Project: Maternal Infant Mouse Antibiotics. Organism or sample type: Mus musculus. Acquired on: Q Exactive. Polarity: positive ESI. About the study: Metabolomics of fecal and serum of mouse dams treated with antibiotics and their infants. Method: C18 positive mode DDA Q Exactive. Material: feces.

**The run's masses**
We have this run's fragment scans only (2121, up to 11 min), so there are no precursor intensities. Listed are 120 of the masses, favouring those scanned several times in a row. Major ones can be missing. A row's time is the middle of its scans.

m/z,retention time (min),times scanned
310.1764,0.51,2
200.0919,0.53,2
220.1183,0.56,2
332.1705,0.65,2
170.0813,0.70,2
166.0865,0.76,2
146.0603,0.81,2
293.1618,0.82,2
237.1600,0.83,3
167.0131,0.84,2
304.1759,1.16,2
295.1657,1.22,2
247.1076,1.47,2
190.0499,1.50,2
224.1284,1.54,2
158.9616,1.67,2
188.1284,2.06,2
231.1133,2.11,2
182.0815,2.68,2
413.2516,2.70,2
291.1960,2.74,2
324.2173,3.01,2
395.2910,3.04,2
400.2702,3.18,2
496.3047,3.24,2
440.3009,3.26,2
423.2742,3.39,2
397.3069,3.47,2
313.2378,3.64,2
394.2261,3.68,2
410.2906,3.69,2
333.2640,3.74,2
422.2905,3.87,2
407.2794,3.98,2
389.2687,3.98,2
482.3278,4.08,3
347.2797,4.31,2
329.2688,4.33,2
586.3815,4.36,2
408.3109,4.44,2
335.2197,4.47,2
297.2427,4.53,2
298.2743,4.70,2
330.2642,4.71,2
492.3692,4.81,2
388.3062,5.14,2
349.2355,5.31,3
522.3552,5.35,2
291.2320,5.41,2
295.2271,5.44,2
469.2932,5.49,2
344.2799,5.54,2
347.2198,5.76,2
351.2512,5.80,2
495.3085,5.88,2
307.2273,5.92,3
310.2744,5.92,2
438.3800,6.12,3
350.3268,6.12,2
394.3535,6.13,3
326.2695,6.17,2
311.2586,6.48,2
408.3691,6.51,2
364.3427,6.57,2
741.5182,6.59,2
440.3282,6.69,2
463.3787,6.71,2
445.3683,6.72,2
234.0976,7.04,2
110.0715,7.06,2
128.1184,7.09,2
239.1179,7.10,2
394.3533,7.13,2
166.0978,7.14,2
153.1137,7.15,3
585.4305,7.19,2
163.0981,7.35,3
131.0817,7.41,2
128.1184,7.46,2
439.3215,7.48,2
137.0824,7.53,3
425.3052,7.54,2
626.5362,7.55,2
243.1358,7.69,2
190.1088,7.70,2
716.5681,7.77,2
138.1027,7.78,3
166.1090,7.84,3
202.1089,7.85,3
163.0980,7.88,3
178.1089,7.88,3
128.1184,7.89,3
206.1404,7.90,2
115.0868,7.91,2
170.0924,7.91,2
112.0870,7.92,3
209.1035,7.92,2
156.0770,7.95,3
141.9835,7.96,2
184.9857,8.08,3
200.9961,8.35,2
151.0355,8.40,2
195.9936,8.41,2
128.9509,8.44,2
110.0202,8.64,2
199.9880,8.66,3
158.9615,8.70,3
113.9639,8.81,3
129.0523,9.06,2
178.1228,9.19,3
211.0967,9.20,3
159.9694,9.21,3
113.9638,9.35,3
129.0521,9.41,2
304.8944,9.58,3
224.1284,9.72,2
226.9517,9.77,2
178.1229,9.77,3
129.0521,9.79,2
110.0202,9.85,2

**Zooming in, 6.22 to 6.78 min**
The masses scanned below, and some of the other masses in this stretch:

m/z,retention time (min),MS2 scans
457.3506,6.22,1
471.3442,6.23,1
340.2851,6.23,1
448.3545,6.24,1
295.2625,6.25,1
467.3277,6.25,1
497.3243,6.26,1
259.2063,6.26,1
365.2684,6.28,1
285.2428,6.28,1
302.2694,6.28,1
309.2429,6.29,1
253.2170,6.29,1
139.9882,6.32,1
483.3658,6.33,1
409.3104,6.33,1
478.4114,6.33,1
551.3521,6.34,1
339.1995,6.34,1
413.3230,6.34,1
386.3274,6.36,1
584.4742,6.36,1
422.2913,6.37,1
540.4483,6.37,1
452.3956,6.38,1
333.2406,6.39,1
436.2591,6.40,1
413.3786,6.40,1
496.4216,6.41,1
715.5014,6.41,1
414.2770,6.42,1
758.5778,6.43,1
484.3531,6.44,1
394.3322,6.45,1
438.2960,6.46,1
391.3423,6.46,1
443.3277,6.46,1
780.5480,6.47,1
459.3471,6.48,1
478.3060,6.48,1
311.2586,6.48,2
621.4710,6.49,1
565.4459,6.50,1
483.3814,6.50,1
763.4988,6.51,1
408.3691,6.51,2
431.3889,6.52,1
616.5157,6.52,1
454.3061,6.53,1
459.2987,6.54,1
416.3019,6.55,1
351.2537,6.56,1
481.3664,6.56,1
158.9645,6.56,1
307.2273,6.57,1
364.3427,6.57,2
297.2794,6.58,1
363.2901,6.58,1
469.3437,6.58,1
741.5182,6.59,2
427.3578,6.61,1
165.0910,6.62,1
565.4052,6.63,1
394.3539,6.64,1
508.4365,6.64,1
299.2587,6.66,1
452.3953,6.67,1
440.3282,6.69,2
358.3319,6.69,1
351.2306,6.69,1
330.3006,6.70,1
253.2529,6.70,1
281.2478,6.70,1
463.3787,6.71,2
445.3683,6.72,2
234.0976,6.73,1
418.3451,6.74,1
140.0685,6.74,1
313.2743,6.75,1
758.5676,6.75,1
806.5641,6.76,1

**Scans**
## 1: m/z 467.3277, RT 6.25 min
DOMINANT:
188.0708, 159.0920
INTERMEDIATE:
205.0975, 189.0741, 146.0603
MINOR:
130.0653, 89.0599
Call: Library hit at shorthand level: FA 18:2 amide of tryptophan | C29H42N2O3 | [M+H]+. Compound class: N-acyl amide.
Peak assignments: 205.0975 C11H13N2O2+ | 188.0708 C11H10NO2+ | 159.0920 C10H11N2+ | 146.0603 C9H8NO+ | 130.0653 C9H8N+

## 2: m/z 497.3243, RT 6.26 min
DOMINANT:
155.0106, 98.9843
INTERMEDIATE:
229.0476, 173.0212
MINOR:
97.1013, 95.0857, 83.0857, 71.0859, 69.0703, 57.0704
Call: Lipid LPG O-18:1 (C24H49O8P, [M+H]+); chains and positions are not fixed.
Peak assignments: 229.0476 C6H14O7P+ | 173.0212 C3H10O6P+ | 155.0106 C3H8O5P+ | 98.9843 H4O4P+ | 97.1013 C7H13+ | 95.0857 C7H11+ | 83.0857 C6H11+ | 71.0859 C5H11+ | 69.0703 C5H9+ | 57.0704 C4H9+

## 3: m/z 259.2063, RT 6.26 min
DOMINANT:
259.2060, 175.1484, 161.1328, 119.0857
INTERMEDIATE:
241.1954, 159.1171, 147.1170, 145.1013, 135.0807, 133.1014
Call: The ion is C18H27O+. Class: Prenol lipids.
Peak assignments: 259.2060 precursor | 241.1954 C18H25+ | 175.1484 C13H19+ | 161.1328 C12H17+ | 159.1171 C12H15+ | 147.1170 C11H15+ | 145.1013 C11H13+ | 135.0807 C9H11O+ | 119.0857 C9H11+

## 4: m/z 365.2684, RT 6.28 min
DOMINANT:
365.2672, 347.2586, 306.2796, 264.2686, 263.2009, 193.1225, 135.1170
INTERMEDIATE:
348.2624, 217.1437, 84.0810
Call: Mass differences fit H2O to 347.2586. Low-mass fragments fit 84.0810 C5H10N+. Often a marker: 84.0810 (lysine or pipecolate immonium); isomers are possible. No formula scored well. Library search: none.

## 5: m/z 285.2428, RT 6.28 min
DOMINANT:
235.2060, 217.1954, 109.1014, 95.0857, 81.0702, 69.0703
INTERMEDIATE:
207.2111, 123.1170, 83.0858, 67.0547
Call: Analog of Nephrosteranic acid (CCCCCCCCCCCC1OC(=O)C(C)C1C(=O)O); mass difference -13.9793, +H2 -O. Formula C17H32O3, [M+H]+. Reads as a carbonyl reduced to CH2. The formula is firmer than the structure.
Peak assignments: 235.2060 C16H27O+ | 217.1954 C16H25+ | 207.2111 C15H27+ | 123.1170 C9H15+ | 109.1014 C8H13+ | 95.0857 C7H11+ | 83.0858 C6H11+ | 81.0702 C6H9+ | 69.0703 C5H9+ | 67.0547 C5H7+

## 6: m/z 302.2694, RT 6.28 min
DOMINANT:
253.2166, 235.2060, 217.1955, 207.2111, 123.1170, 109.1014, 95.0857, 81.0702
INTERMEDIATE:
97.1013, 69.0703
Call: Comes out with scan 5, and the two masses fit one molecule, C17H32O3, as [M+H]+ there and [M+NH4]+ here. That would make the ion C17H36NO3+.
Peak assignments: 253.2166 C16H29O2+ | 235.2060 C16H27O+ | 217.1955 C16H25+ | 207.2111 C15H27+ | 123.1170 C9H15+ | 109.1014 C8H13+ | 97.1013 C7H13+ | 95.0857 C7H11+ | 81.0702 C6H9+ | 69.0703 C5H9+

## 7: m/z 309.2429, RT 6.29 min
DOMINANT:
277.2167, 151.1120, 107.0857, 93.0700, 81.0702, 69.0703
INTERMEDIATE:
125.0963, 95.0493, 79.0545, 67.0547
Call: The ion is C19H33O3+. Class: Fatty Acyls.
Peak assignments: 277.2167 C18H29O2+ | 151.1120 C10H15O+ | 125.0963 C8H13O+ | 107.0857 C8H11+ | 95.0493 C6H7O+ | 93.0700 C7H9+ | 81.0702 C6H9+ | 79.0545 C6H7+ | 69.0703 C5H9+ | 67.0547 C5H7+

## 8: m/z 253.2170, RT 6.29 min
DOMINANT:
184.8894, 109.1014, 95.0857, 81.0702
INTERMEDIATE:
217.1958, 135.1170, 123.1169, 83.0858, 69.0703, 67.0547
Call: The ion is C16H29O2+.
Peak assignments: 217.1958 C16H25+ | 123.1169 C9H15+ | 109.1014 C8H13+ | 95.0857 C7H11+ | 83.0858 C6H11+ | 81.0702 C6H9+ | 69.0703 C5H9+ | 67.0547 C5H7+

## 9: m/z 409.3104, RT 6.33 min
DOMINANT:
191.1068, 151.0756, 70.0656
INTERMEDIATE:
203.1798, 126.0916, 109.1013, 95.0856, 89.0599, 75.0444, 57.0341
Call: Low-mass fragments fit 151.0756 C9H11O2+, 126.0916 C7H12NO+, 109.1013 C8H13+, 95.0856 C7H11+, 89.0599 C4H9O2+, 75.0444 C3H7O2+, 70.0656 C4H8N+, 57.0341 C3H5O+. Often a marker: 70.0656 (proline immonium); isomers are possible. No formula scored well. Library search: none.

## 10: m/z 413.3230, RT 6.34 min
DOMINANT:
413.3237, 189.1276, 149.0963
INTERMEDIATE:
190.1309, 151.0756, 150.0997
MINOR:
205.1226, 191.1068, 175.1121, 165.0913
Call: Low-mass fragments fit 165.0913 C10H13O2+, 151.0756 C9H11O2+, 149.0963 C10H13O+. No formula scored well. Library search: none.

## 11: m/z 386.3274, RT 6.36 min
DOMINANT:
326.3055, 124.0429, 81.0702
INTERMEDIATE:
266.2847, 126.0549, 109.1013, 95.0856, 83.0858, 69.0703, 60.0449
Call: Ion formula probably C22H44NO4+.
Peak assignments: 326.3055 C20H40NO2+ | 266.2847 C18H36N+ | 126.0549 C6H8NO2+ | 109.1013 C8H13+ | 95.0856 C7H11+ | 83.0858 C6H11+ | 81.0702 C6H9+ | 69.0703 C5H9+ | 60.0449 C2H6NO+

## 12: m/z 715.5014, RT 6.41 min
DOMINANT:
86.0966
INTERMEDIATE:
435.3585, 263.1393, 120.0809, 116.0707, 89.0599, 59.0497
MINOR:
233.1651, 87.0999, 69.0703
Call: Likely formula C40H66N4O7 ([M+H]+, ion C40H67N4O7+). Class: Polypeptides.
Peak assignments: 435.3585 C26H47N2O3+ | 263.1393 C14H19N2O3+ | 233.1651 C14H21N2O+ | 120.0809 C8H10N+ | 116.0707 C5H10NO2+ | 86.0966 C5H12N+ | 69.0703 C5H9+ | 59.0497 C3H7O+

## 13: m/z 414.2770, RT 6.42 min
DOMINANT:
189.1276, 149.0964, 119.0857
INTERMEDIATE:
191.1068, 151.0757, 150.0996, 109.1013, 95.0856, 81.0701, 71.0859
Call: Low-mass fragments fit 151.0757 C9H11O2+, 149.0964 C10H13O+, 119.0857 C9H11+, 109.1013 C8H13+, 95.0856 C7H11+, 81.0701 C6H9+, 71.0859 C5H11+. Ranked ion formulas (unconfirmed): C22H41NO4P+, score 0.27. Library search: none.

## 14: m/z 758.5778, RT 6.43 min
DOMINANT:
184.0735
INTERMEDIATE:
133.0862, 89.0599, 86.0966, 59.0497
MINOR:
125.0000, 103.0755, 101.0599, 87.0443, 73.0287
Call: Low-mass fragments fit 89.0599 C4H9O2+, 87.0443 C4H7O2+, 86.0966 C5H12N+, 59.0497 C3H7O+. Often a marker: 89.0599 (polyethylene glycol unit); isomers are possible. No formula scored well. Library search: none.

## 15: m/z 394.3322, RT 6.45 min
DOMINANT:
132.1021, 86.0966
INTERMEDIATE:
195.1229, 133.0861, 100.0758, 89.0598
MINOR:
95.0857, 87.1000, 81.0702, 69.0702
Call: Tentatively the lipid FA 18:2 amide of leucine (C24H43NO3, [M+H]+).
Peak assignments: 132.1021 C6H14NO2+ | 100.0758 C5H10NO+ | 95.0857 C7H11+ | 86.0966 C5H12N+ | 81.0702 C6H9+ | 69.0702 C5H9+

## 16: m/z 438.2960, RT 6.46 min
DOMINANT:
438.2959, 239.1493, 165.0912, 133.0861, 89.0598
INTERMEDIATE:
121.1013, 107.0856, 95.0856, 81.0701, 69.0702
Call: Comes out with scan 15, and together they fit one molecule, C24H43NO3, as [M+H]+ there and [M+2Na-H]+ here. Going by this scan only: Low-mass fragments fit 107.0856 C8H11+, 95.0856 C7H11+, 89.0598 C4H9O2+, 81.0701 C6H9+, 69.0702 C5H9+. Often a marker: 89.0598 (polyethylene glycol unit); isomers are possible. Ranked ion formulas (unconfirmed): C23H40N3O5+, score 0.10. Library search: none.

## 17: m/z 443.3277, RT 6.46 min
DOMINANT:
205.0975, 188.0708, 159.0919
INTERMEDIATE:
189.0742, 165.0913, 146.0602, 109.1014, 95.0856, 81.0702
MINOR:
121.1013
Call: [M+H]+ of C27H42N2O3. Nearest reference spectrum C16:0 N-Acyl Tryptophan, CCCCCCCCCCCCCCCC(=O)NC(Cc1c[nH]c2ccccc12)C(=O)O; the fit is partial, so an isomer is as likely. Chain, branch and double-bond positions are not determined. Belongs to Organic acids and derivatives / Carboxylic acids and derivatives.
Peak assignments: 205.0975 C11H13N2O2+ | 188.0708 C11H10NO2+ | 159.0919 C10H11N2+ | 146.0602 C9H8NO+ | 109.1014 C8H13+ | 95.0856 C7H11+ | 81.0702 C6H9+

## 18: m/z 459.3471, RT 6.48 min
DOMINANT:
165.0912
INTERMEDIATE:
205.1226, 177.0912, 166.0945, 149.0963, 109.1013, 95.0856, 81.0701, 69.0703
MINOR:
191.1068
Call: The ion is C29H47O4+. Class: Prenol lipids.
Peak assignments: 205.1226 C13H17O2+ | 191.1068 C12H15O2+ | 177.0912 C11H13O2+ | 165.0912 C10H13O2+ | 149.0963 C10H13O+ | 109.1013 C8H13+ | 95.0856 C7H11+ | 81.0701 C6H9+ | 69.0703 C5H9+

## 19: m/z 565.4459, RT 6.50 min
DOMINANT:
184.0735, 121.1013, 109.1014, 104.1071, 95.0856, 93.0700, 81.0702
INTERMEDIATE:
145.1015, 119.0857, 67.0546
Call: Low-mass fragments fit 145.1015 C11H13+, 119.0857 C9H11+, 109.1014 C8H13+, 104.1071 C5H14NO+, 95.0856 C7H11+, 93.0700 C7H9+, 81.0702 C6H9+, 67.0546 C5H7+. Often a marker: 104.1071 (choline); isomers are possible. No formula scored well. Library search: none.

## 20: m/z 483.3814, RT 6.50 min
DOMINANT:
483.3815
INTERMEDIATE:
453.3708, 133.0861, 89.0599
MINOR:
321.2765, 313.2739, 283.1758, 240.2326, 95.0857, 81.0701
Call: Ion formula probably C30H52NaO3+. Another ion of the same compound would help confirm this.
Peak assignments: 483.3815 precursor | 453.3708 C29H50NaO2+ | 321.2765 C19H38NaO2+ | 313.2739 C19H37O3+ | 95.0857 C7H11+ | 81.0701 C6H9+

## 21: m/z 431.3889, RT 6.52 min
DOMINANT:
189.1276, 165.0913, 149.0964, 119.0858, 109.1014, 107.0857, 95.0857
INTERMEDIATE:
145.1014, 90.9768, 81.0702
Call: The ion is C29H51O2+.
Peak assignments: 189.1276 C13H17O+ | 165.0913 C10H13O2+ | 149.0964 C10H13O+ | 145.1014 C11H13+ | 119.0858 C9H11+ | 109.1014 C8H13+ | 107.0857 C8H11+ | 95.0857 C7H11+ | 81.0702 C6H9+

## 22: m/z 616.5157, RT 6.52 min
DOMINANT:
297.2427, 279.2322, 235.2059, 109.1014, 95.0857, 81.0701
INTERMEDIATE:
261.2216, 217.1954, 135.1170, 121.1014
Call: The ion is C35H70NO7+. Class: Fatty Acyls.
Peak assignments: 297.2427 C18H33O3+ | 279.2322 C18H31O2+ | 261.2216 C18H29O+ | 235.2059 C16H27O+ | 217.1954 C16H25+ | 109.1014 C8H13+ | 95.0857 C7H11+ | 81.0701 C6H9+

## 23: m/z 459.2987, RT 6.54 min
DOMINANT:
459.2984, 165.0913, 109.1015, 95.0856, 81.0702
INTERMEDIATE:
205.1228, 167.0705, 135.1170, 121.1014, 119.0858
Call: Ranked ion formulas (unconfirmed): C23H44N2O5P+, score 0.65. If right, neutral C23H43N2O5P, [M+H]+. If C23H44N2O5P+: peaks explained: 205.1228 C13H17O2+, 165.0913 C10H13O2+, 119.0858 C9H11+, 109.1015 C8H13+, 95.0856 C7H11+, 81.0702 C6H9+. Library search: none.

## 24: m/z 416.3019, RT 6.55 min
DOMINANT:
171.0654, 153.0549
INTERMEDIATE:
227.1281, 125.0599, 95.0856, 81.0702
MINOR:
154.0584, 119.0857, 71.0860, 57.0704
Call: The ion is C22H42NO6+. Class: Carboxylic acids and derivatives.
Peak assignments: 227.1281 C12H19O4+ | 171.0654 C8H11O4+ | 153.0549 C8H9O3+ | 125.0599 C7H9O2+ | 119.0857 C9H11+ | 95.0856 C7H11+ | 81.0702 C6H9+ | 71.0860 C5H11+ | 57.0704 C4H9+

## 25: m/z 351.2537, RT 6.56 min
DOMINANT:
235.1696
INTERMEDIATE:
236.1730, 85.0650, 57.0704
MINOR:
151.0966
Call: Likely formula C21H34O4 ([M+H]+, ion C21H35O4+).
Peak assignments: 235.1696 C15H23O2+ | 151.0966 C6H15O4+ | 85.0650 C5H9O+ | 57.0704 C4H9+

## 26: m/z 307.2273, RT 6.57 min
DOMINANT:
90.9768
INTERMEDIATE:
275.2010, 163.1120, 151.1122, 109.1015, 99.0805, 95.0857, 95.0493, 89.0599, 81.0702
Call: The ion is C19H31O3+. Some main peaks are unassigned, so the spectrum may be mixed.

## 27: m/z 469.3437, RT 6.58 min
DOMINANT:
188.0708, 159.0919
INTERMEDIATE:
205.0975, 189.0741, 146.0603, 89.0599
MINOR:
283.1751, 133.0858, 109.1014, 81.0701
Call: Likely formula C29H44N2O3 ([M+H]+, ion C29H45N2O3+). Class: Carboxylic acids and derivatives.
Peak assignments: 205.0975 C11H13N2O2+ | 188.0708 C11H10NO2+ | 159.0919 C10H11N2+ | 146.0603 C9H8NO+ | 109.1014 C8H13+ | 81.0701 C6H9+

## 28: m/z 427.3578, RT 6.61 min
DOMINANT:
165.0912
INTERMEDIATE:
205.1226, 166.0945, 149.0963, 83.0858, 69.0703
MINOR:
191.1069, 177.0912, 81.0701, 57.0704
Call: The ion is C29H47O2+. Class: Prenol lipids.
Peak assignments: 205.1226 C13H17O2+ | 191.1069 C12H15O2+ | 177.0912 C11H13O2+ | 165.0912 C10H13O2+ | 149.0963 C10H13O+ | 83.0858 C6H11+ | 81.0701 C6H9+ | 69.0703 C5H9+ | 57.0704 C4H9+

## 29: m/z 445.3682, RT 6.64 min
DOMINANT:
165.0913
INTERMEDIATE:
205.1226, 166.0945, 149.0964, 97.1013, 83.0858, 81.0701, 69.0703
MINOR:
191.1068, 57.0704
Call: The ion is C29H49O3+. Class: Prenol lipids.
Peak assignments: 205.1226 C13H17O2+ | 191.1068 C12H15O2+ | 165.0913 C10H13O2+ | 149.0964 C10H13O+ | 97.1013 C7H13+ | 83.0858 C6H11+ | 81.0701 C6H9+ | 69.0703 C5H9+ | 57.0704 C4H9+

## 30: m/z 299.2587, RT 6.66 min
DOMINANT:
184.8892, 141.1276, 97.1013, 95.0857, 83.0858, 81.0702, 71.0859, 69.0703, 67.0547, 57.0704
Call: Likely formula C18H34O3 ([M+H]+, ion C18H35O3+). Class: Fatty Acyls.
Peak assignments: 141.1276 C9H17O+ | 97.1013 C7H13+ | 95.0857 C7H11+ | 83.0858 C6H11+ | 81.0702 C6H9+ | 71.0859 C5H11+ | 69.0703 C5H9+ | 67.0547 C5H7+ | 57.0704 C4H9+
Chance of each structure for C18H34O3 [M+H]+: 9-Oxooctadecanoic acid, CCCCCCCCCC(=O)CCCCCCCC(=O)O: 0.46 | 10-Oxooctadecanoic acid, CCCCCCCCC(=O)CCCCCCCCC(=O)O: 0.05 | FA 18:1+1O, CCCCCCCCC1OC1CCCCCCCC(=O)O: 0.04 | something else: 0.45

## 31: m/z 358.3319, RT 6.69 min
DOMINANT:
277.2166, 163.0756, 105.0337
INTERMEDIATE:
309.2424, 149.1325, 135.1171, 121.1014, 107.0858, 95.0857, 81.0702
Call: Ion formula probably C21H44NO3+.

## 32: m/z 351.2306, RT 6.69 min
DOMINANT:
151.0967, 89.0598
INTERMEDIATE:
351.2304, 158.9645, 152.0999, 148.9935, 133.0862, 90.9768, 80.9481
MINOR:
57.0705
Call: Low-mass fragments fit 151.0967 C6H15O4+, 89.0598 C4H9O2+, 57.0705 C4H9+. Often a marker: 89.0598 (polyethylene glycol unit); isomers are possible. Ranked ion formulas (unconfirmed): C17H36O5P+, score 0.11. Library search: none.

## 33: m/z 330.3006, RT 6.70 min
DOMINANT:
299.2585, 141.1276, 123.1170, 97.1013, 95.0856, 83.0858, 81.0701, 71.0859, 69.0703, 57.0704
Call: Likely formula C19H36O3 ([M+NH4]+, ion C19H40NO3+). Class: Fatty Acyls.
Peak assignments: 299.2585 C18H35O3+ | 141.1276 C9H17O+ | 123.1170 C9H15+ | 97.1013 C7H13+ | 95.0856 C7H11+ | 83.0858 C6H11+ | 81.0701 C6H9+ | 71.0859 C5H11+ | 69.0703 C5H9+ | 57.0704 C4H9+

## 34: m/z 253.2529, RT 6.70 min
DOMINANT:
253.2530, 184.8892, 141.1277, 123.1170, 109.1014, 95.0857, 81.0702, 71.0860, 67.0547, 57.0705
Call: The ion is C17H33O+. Class: Fatty Acyls.
Peak assignments: 253.2530 precursor | 141.1277 C9H17O+ | 123.1170 C9H15+ | 109.1014 C8H13+ | 95.0857 C7H11+ | 81.0702 C6H9+ | 71.0860 C5H11+ | 67.0547 C5H7+ | 57.0705 C4H9+

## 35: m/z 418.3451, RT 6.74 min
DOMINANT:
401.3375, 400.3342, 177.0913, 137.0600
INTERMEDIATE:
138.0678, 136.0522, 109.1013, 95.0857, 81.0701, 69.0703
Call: Mass differences fit H2O to 400.3342. Low-mass fragments fit 137.0600 C8H9O2+, 109.1013 C8H13+, 95.0857 C7H11+, 81.0701 C6H9+, 69.0703 C5H9+. Ranked ion formulas (unconfirmed): C24H49ClNO2+, score 0.20. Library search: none.

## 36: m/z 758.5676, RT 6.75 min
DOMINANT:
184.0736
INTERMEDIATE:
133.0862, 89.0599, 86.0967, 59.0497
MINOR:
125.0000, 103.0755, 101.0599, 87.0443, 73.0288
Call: Level 3: PC 34:2 | C42H80NO8P | [M+H]+.
Peak assignments: 184.0736 C5H15NO4P+ | 125.0000 C2H6O4P+ | 103.0755 C5H11O2+ | 101.0599 C5H9O2+ | 87.0443 C4H7O2+ | 86.0967 C5H12N+ | 73.0288 C3H5O2+ | 59.0497 C3H7O+

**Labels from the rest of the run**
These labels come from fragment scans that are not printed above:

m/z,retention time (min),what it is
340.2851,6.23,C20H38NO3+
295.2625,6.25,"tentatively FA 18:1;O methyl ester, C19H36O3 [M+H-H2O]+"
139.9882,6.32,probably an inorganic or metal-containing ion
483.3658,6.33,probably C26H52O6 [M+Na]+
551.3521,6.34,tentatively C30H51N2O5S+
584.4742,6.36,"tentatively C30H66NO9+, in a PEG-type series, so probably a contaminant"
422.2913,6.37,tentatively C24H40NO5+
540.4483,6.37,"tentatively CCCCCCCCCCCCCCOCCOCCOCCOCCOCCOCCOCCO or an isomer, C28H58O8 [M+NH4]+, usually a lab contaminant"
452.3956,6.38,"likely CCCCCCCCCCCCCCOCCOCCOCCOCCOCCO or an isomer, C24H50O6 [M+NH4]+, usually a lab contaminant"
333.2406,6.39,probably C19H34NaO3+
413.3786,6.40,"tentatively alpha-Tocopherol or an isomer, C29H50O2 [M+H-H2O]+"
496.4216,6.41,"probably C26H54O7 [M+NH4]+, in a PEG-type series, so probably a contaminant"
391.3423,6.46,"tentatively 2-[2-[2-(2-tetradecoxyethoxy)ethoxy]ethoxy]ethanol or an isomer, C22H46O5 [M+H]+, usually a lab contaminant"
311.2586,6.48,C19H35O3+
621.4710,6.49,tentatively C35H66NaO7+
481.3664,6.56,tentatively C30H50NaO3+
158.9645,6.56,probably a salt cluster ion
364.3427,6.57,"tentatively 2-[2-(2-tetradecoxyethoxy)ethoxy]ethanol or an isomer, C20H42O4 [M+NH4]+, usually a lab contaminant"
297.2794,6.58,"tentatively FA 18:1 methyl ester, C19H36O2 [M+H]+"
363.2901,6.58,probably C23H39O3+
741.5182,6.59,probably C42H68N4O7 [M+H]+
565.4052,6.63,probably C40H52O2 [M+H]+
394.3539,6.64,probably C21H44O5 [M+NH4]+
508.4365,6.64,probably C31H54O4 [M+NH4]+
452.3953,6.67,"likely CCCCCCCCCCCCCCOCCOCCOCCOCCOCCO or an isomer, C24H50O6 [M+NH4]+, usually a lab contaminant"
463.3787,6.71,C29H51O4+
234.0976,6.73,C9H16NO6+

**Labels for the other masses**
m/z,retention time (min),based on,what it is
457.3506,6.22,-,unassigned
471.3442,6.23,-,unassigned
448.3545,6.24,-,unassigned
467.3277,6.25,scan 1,"putatively FA 18:2 amide of tryptophan, C29H42N2O3 [M+H]+"
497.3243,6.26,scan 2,"LPG O-18:1, C24H49O8P [M+H]+"
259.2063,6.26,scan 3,C18H27O+
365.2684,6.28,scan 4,unassigned
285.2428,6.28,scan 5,probably C17H32O3 [M+H]+
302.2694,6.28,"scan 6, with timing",probably [M+NH4]+ of the molecule that gives 285.2428 (C17H32O3)
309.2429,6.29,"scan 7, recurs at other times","C19H33O3+ (perhaps background, or a peak's tail)"
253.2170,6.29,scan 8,C16H29O2+
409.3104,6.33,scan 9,unassigned
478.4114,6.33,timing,probably [M+NH4]+ of the molecule that gives 483.3658 (C26H52O6)
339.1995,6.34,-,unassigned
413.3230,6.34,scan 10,unassigned
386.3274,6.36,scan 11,tentatively C22H44NO4+
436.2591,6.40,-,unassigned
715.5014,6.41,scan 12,probably C40H66N4O7 [M+H]+
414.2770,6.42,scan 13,unassigned
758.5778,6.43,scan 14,unassigned
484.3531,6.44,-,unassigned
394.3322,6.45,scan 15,"tentatively FA 18:2 amide of leucine, C24H43NO3 [M+H]+"
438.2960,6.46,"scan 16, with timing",probably [M+2Na-H]+ of the molecule that gives 394.3322 (tentatively FA 18:2 amide of leucine)
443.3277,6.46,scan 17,"tentatively C16:0 N-Acyl Tryptophan or an isomer, C27H42N2O3 [M+H]+"
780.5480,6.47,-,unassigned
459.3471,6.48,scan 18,C29H47O4+
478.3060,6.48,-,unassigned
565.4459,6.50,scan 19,unassigned
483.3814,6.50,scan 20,tentatively C30H52NaO3+
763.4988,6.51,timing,probably [M+Na]+ of the molecule that gives 741.5182 (C42H68N4O7)
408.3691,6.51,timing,"probably [M+NH4]+ of the molecule that gives 391.3423 (C22H46O5), usually a lab contaminant"
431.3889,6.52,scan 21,C29H51O2+
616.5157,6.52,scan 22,C35H70NO7+
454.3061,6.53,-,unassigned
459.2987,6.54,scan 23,unassigned
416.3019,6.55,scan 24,C22H42NO6+
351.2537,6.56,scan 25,probably C21H34O4 [M+H]+
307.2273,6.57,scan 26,probably C19H31O3+ (the spectrum may be mixed)
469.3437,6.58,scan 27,probably C29H44N2O3 [M+H]+
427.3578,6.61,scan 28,C29H47O2+
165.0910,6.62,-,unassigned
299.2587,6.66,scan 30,probably C18H34O3 [M+H]+
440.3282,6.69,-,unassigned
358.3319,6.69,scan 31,tentatively C21H44NO3+
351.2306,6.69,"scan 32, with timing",probably [M+K]+ of the molecule that gives 330.3006 (C19H36O3)
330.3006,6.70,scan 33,probably C19H36O3 [M+NH4]+
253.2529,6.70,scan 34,C17H33O+
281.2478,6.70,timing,probably [M+H-H2O]+ of the molecule that gives 299.2587 (C18H34O3)
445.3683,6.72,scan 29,C29H49O3+
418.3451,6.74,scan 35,unassigned
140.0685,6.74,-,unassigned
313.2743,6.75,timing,probably [M+H]+ of the molecule that gives 330.3006 (C19H36O3)
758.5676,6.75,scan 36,"PC 34:2, C42H80NO8P [M+H]+"
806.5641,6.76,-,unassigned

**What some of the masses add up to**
- At 6.28 min, 2 masses probably come from one molecule, C17H32O3: 285.2428 [M+H]+ and 302.2694 [M+NH4]+.
- At 6.33 min, 2 masses probably come from one molecule, C26H52O6: 483.3658 [M+Na]+ and 478.4114 [M+NH4]+.
- At 6.45 min, 2 masses probably come from one molecule, tentatively FA 18:2 amide of leucine (C24H43NO3): 394.3322 [M+H]+ and 438.2960 [M+2Na-H]+.
- At 6.46 min, 2 masses probably come from one molecule, tentatively 2-[2-[2-(2-tetradecoxyethoxy)ethoxy]ethoxy]ethanol or an isomer (C22H46O5), usually a lab contaminant: 391.3423 [M+H]+ and 408.3691 [M+NH4]+.
- At 6.59 min, 2 masses probably come from one molecule, C42H68N4O7: 741.5182 [M+H]+ and 763.4988 [M+Na]+.
- At 6.66 min, 2 masses probably come from one molecule, C18H34O3: 299.2587 [M+H]+ and 281.2478 [M+H-H2O]+.
- At 6.70 min, 3 masses probably come from one molecule, C19H36O3: 330.3006 [M+NH4]+, 313.2743 [M+H]+ and 351.2306 [M+K]+.